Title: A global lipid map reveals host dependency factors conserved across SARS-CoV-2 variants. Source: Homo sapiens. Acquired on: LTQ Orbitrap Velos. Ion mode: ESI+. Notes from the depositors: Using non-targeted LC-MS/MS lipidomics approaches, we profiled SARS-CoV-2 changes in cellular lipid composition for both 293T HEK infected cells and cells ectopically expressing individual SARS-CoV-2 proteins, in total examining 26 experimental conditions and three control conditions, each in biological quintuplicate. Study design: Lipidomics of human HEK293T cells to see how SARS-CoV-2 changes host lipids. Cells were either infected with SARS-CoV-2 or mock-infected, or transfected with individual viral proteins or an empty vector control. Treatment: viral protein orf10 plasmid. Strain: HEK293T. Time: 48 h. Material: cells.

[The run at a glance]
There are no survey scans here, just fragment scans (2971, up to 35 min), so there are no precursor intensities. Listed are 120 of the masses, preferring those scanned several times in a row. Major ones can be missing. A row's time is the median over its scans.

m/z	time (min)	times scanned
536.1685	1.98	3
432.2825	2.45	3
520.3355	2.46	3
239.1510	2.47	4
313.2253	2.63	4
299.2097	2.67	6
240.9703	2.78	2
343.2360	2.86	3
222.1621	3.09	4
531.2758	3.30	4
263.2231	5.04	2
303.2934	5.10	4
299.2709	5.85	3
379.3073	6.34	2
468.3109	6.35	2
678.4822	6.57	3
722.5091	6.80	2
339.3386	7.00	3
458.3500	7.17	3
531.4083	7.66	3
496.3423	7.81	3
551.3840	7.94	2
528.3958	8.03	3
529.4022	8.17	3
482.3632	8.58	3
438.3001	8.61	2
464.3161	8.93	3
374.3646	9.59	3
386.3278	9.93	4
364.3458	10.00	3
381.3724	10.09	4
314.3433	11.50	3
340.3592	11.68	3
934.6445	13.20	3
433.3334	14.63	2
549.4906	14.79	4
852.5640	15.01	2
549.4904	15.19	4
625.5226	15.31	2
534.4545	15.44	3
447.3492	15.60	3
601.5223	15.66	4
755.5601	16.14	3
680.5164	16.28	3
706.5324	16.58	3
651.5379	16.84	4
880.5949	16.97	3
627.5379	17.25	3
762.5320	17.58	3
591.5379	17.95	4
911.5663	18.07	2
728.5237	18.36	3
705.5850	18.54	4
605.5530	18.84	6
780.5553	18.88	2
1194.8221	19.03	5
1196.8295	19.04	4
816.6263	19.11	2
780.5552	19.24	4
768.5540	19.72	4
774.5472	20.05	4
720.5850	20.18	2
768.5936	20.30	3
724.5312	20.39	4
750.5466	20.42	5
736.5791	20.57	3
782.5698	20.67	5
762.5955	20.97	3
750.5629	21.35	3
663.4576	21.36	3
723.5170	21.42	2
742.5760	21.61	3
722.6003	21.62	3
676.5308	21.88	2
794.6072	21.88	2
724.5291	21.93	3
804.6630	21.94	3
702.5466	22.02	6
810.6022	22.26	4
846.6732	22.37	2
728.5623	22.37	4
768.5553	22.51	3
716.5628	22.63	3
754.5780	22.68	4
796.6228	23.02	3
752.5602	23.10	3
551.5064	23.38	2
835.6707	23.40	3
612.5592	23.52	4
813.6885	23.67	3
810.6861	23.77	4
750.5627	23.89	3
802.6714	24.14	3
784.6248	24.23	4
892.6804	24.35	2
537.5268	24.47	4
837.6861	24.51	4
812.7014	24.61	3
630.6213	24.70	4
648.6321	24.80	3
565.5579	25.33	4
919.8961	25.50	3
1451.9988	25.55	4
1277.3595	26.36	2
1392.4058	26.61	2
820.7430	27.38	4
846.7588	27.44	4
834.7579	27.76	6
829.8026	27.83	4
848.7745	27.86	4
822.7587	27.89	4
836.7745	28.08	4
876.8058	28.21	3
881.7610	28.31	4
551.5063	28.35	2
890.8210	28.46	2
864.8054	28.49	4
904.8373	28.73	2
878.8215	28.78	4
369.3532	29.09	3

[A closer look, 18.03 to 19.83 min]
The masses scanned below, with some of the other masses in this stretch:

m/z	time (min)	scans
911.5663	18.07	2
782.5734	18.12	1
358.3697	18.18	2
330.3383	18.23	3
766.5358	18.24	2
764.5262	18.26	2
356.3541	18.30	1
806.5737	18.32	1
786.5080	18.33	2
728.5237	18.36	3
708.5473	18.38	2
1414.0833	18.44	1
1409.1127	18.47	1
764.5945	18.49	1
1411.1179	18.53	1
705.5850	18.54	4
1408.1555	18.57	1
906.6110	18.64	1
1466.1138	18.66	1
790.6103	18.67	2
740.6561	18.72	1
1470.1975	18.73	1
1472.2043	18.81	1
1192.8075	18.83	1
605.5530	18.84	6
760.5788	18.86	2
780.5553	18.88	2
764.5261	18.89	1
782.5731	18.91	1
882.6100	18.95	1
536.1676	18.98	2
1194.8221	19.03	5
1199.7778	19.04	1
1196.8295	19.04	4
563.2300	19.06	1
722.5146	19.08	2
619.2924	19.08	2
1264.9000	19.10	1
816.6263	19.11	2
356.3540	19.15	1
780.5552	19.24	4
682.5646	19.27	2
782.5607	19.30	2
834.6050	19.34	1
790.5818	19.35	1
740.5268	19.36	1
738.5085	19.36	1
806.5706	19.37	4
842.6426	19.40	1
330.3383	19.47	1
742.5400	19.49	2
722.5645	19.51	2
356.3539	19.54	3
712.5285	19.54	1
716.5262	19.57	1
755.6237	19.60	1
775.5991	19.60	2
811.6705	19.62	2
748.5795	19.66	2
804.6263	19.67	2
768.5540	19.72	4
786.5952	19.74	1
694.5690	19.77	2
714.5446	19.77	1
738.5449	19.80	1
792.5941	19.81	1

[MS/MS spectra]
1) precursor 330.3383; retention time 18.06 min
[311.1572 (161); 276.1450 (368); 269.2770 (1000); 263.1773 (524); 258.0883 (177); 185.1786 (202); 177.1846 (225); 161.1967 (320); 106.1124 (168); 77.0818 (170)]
The ion is C20H44NO2+. Some main peaks are unassigned, so the spectrum may be mixed.

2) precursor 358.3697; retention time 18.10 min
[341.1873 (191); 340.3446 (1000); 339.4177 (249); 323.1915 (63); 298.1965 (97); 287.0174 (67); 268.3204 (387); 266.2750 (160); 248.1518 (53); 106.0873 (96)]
Best ion formula, uncertain: C22H48NO2+.

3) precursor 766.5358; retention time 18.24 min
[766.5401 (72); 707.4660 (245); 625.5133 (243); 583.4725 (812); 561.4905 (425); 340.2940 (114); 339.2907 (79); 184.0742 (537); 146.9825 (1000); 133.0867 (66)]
The ion is C41H78NNaO8P+. (p = 0.99). Class: Glycerophospholipids.
Peak formulas, by exact mass:
766.5401 precursor
707.4660 C38H69NaO8P+ loss of C3H9N
561.4905 C36H65O4+
339.2907 C21H39O3+
146.9825 C2H5NaO4P+

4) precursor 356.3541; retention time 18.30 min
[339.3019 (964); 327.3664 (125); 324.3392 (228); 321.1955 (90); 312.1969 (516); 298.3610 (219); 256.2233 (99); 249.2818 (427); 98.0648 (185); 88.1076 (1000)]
The ion is C22H46NO2+. Some main peaks are unassigned, so the spectrum may be mixed.

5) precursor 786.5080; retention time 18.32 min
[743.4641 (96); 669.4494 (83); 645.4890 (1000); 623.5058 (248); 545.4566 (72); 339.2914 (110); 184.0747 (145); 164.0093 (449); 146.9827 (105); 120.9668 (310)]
Best ion formula, uncertain: C43H74NNaO8P+. (p = 0.80). Class: Glycerophospholipids.
Peak formulas, by exact mass:
743.4641 C41H69NaO8P+ loss of C2H5N
669.4494 C35H67NaO8P+
545.4566 C33H62NaO4+
339.2914 C21H39O3+
164.0093 C2H8NNaO4P+
146.9827 C2H5NaO4P+

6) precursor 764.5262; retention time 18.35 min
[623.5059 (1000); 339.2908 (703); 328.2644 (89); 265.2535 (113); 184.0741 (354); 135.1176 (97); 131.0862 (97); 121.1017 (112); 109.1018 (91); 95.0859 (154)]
The ion is C43H75NO8P+. (p = 1.00). Class: Glycerophospholipids.
Peak formulas, by exact mass:
623.5059 C41H67O4+
339.2908 C21H39O3+
328.2644 C22H34NO+
265.2535 C18H33O+
184.0741 C5H15NO4P+
135.1176 C10H15+
131.0862 C10H11+
121.1017 C9H13+
109.1018 C8H13+
95.0859 C7H11+

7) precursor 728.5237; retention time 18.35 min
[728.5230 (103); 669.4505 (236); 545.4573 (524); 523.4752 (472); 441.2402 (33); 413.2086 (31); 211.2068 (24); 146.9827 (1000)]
C38H76NNaO8P+; most likely C38H76NO8P as [M+Na]+. No structure assigned. (p = 0.90). Class: Glycerophospholipids.
Peak formulas, by exact mass:
728.5230 precursor
669.4505 C35H67NaO8P+ loss of C3H9N
545.4573 C33H62NaO4+
523.4752 C33H63O4+
146.9827 C2H5NaO4P+

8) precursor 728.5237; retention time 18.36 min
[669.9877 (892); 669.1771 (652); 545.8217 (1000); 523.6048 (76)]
The ion is C38H76NNaO8P+. A better scan would help confirm this. Some main peaks are unassigned, so the spectrum may be mixed.

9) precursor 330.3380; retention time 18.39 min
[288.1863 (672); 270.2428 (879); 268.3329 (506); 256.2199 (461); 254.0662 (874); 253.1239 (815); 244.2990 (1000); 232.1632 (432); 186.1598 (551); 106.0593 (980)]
Best ion formula, uncertain: C20H44NO2+. Some main peaks are unassigned, so the spectrum may be mixed.

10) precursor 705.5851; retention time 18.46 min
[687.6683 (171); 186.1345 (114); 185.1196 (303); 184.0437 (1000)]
Best ion formula, uncertain: C47H77O4+. A better scan would help confirm this. Some main peaks are unassigned, so the spectrum may be mixed.

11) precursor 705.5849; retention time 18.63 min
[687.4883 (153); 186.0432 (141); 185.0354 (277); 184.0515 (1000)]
Best ion formula, uncertain: C47H77O4+. A better scan would help confirm this.

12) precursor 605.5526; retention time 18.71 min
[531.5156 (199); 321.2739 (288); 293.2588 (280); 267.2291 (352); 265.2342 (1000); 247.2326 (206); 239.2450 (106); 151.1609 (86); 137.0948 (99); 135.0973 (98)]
Best ion formula, uncertain: C39H73O4+. Some main peaks are unassigned, so the spectrum may be mixed.

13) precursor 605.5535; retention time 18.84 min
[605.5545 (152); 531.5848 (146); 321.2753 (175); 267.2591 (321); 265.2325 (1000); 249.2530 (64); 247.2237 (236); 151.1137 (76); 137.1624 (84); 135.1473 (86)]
Best ion formula, uncertain: C39H73O4+. A better scan would help confirm this. Some main peaks are unassigned, so the spectrum may be mixed.

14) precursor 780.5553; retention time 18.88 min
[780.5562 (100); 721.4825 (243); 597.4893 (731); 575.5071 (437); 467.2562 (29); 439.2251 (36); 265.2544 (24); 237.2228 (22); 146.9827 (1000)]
C42H80NNaO8P+; most likely C42H80NO8P as [M+Na]+. No structure assigned. (p = 0.83). Class: Glycerophospholipids.
Peak formulas, by exact mass:
780.5562 precursor
721.4825 C39H71NaO8P+ loss of C3H9N
575.5071 C37H67O4+
146.9827 C2H5NaO4P+

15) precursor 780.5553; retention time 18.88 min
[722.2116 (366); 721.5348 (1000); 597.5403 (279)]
Best ion formula, uncertain: C42H80NNaO8P+.

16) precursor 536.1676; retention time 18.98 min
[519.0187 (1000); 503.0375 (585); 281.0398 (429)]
Likely siloxane background ion. A better scan would help confirm this. (p = 0.93)

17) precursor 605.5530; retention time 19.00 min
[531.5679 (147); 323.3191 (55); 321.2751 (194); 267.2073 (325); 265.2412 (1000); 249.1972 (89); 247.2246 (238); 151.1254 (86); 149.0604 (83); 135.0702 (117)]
The ion is C39H73O4+. A better scan would help confirm this. Some main peaks are unassigned, so the spectrum may be mixed.

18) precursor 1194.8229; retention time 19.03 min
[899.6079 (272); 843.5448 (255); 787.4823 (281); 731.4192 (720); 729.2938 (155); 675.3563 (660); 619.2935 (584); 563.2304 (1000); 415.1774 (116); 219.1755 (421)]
Best ion formula, uncertain: C73H112NO12+. (p = 0.35).
Peak formulas, by exact mass:
899.6079 C56H83O9+
843.5448 C52H75O9+
787.4823 C48H67O9+
731.4192 C44H59O9+
729.2938 C41H45O12+
675.3563 C40H51O9+
415.1774 C23H27O7+
219.1755 C15H23O+

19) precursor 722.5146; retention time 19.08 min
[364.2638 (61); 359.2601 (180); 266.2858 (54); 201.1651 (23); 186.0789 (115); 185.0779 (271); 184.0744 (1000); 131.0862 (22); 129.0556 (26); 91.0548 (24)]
The ion is C41H73NO7P+. (p = 0.99). Class: Glycerophospholipids.
Peak formulas, by exact mass:
364.2638 C18H39NO4P+
359.2601 C23H35O3+
266.2858 C18H36N+
184.0744 C5H15NO4P+

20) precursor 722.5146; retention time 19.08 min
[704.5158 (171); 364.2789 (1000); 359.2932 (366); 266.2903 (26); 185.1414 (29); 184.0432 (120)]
Best ion formula, uncertain: C41H73NO7P+. A better scan would help confirm this. (p = 0.72)

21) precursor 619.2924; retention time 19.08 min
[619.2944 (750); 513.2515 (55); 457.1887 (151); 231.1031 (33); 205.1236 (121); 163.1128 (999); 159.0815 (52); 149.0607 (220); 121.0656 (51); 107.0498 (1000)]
Formula candidates: C36H43O9+, score 0.54. If right, neutral C36H42O9, [M+H]+. If C36H43O9+: fragments: 513.2515 C29H37O8+, 457.1887 C25H29O8+, 205.1236 C13H17O2+, 163.1128 C11H15O+, 159.0815 C11H11O+, 149.0607 C9H9O2+, 121.0656 C8H9O+, 107.0498 C7H7O+. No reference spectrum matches.

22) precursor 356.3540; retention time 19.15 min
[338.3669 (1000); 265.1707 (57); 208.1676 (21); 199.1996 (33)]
The ion is C22H46NO2+. Some main peaks are unassigned, so the spectrum may be mixed.

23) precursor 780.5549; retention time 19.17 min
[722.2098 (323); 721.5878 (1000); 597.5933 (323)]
Best ion formula, uncertain: C42H80NNaO8P+. A better scan would help confirm this.

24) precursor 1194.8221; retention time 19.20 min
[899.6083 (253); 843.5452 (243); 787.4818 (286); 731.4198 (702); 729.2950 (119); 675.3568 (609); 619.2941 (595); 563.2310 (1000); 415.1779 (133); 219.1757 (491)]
Best ion formula, uncertain: C73H112NO12+. (p = 0.35).
Peak formulas, by exact mass:
899.6083 C56H83O9+
843.5452 C52H75O9+
787.4818 C48H67O9+
731.4198 C44H59O9+
729.2950 C41H45O12+
675.3568 C40H51O9+
415.1779 C23H27O7+
219.1757 C15H23O+

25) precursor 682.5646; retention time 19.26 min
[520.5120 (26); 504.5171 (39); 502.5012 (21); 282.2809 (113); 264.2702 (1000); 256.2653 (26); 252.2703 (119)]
Probably HexCer 34:1;O2, C40H77NO8, as [M+H-H2O]+. (p = 0.81).
Peak formulas, by exact mass:
282.2809 C18H36NO+
264.2702 C18H34N+
252.2703 C17H34N+

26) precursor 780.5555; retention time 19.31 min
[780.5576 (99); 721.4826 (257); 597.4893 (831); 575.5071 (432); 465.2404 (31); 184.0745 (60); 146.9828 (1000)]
C42H80NNaO8P+; most likely C42H80NO8P as [M+Na]+. No structure assigned. (p = 0.83). Class: Glycerophospholipids.
Peak formulas, by exact mass:
780.5576 precursor
721.4826 C39H71NaO8P+ loss of C3H9N
575.5071 C37H67O4+
146.9828 C2H5NaO4P+

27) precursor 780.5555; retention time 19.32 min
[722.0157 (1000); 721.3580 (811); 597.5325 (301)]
The ion is C42H80NNaO8P+. A better scan would help confirm this. Some main peaks are unassigned, so the spectrum may be mixed.

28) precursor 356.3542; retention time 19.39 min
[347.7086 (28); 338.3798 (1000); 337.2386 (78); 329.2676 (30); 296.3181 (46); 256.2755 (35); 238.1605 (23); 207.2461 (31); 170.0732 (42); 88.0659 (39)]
Best ion formula, uncertain: C22H46NO2+. Some main peaks are unassigned, so the spectrum may be mixed.

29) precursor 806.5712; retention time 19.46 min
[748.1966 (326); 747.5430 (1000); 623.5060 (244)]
Best ion formula, uncertain: C44H82NNaO8P+. Some main peaks are unassigned, so the spectrum may be mixed.

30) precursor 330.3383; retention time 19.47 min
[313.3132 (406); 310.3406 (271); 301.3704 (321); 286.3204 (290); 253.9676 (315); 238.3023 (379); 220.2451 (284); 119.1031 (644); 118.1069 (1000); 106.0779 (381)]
Best ion formula, uncertain: C20H44NO2+. Some main peaks are unassigned, so the spectrum may be mixed.

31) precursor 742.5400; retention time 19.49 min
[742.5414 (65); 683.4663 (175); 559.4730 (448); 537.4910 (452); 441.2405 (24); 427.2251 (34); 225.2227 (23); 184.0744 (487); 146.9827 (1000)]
Probably PC 31:0, C39H78NO8P, as [M+Na]+. (p = 0.82).
Peak formulas, by exact mass:
742.5414 precursor
683.4663 C36H69NaO8P+ loss of C3H9N
559.4730 C34H64NaO4+
537.4910 C34H65O4+
146.9827 C2H5NaO4P+

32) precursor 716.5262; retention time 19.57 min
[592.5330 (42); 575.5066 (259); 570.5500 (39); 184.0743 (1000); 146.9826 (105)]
The ion is C39H75NO8P+. (p = 1.00). Class: Glycerophospholipids.
Peak formulas, by exact mass:
592.5330 C37H70NO4+
575.5066 C37H67O4+
184.0743 C5H15NO4P+

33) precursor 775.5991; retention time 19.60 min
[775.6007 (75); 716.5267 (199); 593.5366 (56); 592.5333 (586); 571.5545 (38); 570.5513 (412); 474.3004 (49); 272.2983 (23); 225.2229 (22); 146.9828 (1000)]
Best ion formula, uncertain: C42H84N2O8P+. (p = 0.86). Class: Glycerophospholipids. A better scan would help confirm this.
Peak formulas, by exact mass:
775.6007 precursor
716.5267 C39H75NO8P+ loss of C3H9N
592.5333 C37H70NO4+
474.3004 C24H45NO6P+

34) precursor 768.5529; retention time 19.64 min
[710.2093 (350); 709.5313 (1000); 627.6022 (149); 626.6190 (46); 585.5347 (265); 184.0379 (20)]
Best ion formula, uncertain: C41H80NNaO8P+. A better scan would help confirm this.

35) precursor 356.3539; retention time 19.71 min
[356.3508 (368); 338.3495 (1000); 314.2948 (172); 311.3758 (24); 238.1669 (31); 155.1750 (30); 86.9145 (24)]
Best ion formula, uncertain: C22H46NO2+. Some main peaks are unassigned, so the spectrum may be mixed.

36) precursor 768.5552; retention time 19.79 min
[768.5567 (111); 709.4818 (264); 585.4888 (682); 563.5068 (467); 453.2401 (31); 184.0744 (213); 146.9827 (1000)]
C41H80NNaO8P+; most likely C41H80NO8P as [M+Na]+. No structure assigned. (p = 0.74). Class: Glycerophospholipids.
Peak formulas, by exact mass:
768.5567 precursor
709.4818 C38H71NaO8P+ loss of C3H9N
585.4888 C36H66NaO4+
563.5068 C36H67O4+
146.9827 C2H5NaO4P+

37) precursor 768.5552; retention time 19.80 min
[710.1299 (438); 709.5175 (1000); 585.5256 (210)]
Tentatively the lipid PC 33:1 (C41H80NO8P, [M+Na]+). (p = 0.58).
Peak formulas, by exact mass:
709.5175 C39H75NaO7P+ loss of C2H5NO

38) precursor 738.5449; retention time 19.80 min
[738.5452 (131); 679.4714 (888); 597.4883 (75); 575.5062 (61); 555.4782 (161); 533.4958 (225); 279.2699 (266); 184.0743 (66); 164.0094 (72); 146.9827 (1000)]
C40H78NNaO7P+; most likely C40H78NO7P as [M+Na]+. No structure assigned. (p = 0.96). Class: Glycerophospholipids.
Peak formulas, by exact mass:
738.5452 precursor
679.4714 C37H69NaO7P+ loss of C3H9N
575.5062 C37H67O4+
555.4782 C35H64NaO3+
533.4958 C35H65O3+
279.2699 C19H35O+
164.0094 C2H8NNaO4P+
146.9827 C2H5NaO4P+

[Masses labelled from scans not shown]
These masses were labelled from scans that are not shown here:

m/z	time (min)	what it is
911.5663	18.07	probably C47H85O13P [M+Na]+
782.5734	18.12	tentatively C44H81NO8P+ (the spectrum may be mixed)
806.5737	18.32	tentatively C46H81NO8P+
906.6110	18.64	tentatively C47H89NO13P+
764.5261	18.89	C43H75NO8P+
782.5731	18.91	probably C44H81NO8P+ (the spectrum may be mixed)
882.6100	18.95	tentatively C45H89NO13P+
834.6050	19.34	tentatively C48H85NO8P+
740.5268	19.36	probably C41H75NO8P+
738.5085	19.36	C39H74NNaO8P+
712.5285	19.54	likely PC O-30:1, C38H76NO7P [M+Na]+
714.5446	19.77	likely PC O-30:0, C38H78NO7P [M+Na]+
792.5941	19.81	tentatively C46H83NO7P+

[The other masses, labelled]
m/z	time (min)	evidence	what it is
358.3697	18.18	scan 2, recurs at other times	tentatively C22H48NO2+ (perhaps background, or a peak's tail)
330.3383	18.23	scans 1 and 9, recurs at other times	probably C20H44NO2+ (the spectrum may be mixed) (perhaps background, or a peak's tail)
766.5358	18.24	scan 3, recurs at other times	C41H78NNaO8P+ (perhaps background, or a peak's tail)
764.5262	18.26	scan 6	C43H75NO8P+
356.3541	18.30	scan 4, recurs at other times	probably C22H46NO2+ (the spectrum may be mixed) (perhaps background, or a peak's tail)
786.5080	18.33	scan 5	tentatively C43H74NNaO8P+
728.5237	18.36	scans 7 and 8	probably C38H76NO8P [M+Na]+
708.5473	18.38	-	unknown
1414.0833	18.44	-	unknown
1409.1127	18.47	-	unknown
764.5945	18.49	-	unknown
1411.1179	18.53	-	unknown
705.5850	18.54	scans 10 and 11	tentatively C47H77O4+ (the spectrum may be mixed)
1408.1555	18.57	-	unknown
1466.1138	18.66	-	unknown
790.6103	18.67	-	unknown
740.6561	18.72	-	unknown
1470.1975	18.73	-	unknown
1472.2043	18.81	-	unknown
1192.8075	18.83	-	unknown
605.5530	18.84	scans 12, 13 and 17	tentatively C39H73O4+ (the spectrum may be mixed)
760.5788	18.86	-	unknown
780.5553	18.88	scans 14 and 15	probably C42H80NO8P [M+Na]+
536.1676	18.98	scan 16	probably a siloxane background ion
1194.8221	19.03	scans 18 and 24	tentatively C73H112NO12+
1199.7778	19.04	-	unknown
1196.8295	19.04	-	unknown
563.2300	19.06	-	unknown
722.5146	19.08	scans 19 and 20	C41H73NO7P+
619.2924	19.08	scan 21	unknown
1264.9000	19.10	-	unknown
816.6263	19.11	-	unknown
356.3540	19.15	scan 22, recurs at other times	probably C22H46NO2+ (the spectrum may be mixed) (perhaps background, or a peak's tail)
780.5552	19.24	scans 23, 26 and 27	probably C42H80NO8P [M+Na]+
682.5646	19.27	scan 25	likely HexCer 34:1;O2, C40H77NO8 [M+H-H2O]+
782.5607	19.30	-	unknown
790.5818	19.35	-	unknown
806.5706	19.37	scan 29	tentatively C44H82NNaO8P+ (the spectrum may be mixed)
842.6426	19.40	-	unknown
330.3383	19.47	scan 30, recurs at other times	tentatively C20H44NO2+ (the spectrum may be mixed) (perhaps background, or a peak's tail)
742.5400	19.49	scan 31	likely PC 31:0, C39H78NO8P [M+Na]+
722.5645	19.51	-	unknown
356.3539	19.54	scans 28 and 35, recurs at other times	tentatively C22H46NO2+ (the spectrum may be mixed) (perhaps background, or a peak's tail)
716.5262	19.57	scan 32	C39H75NO8P+
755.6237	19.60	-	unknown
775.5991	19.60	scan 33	tentatively C42H84N2O8P+
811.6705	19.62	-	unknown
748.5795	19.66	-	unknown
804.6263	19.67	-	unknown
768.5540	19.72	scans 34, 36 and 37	tentatively PC 33:1, C41H80NO8P [M+Na]+
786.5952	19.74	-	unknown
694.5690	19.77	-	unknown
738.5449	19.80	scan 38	probably C40H78NO7P [M+Na]+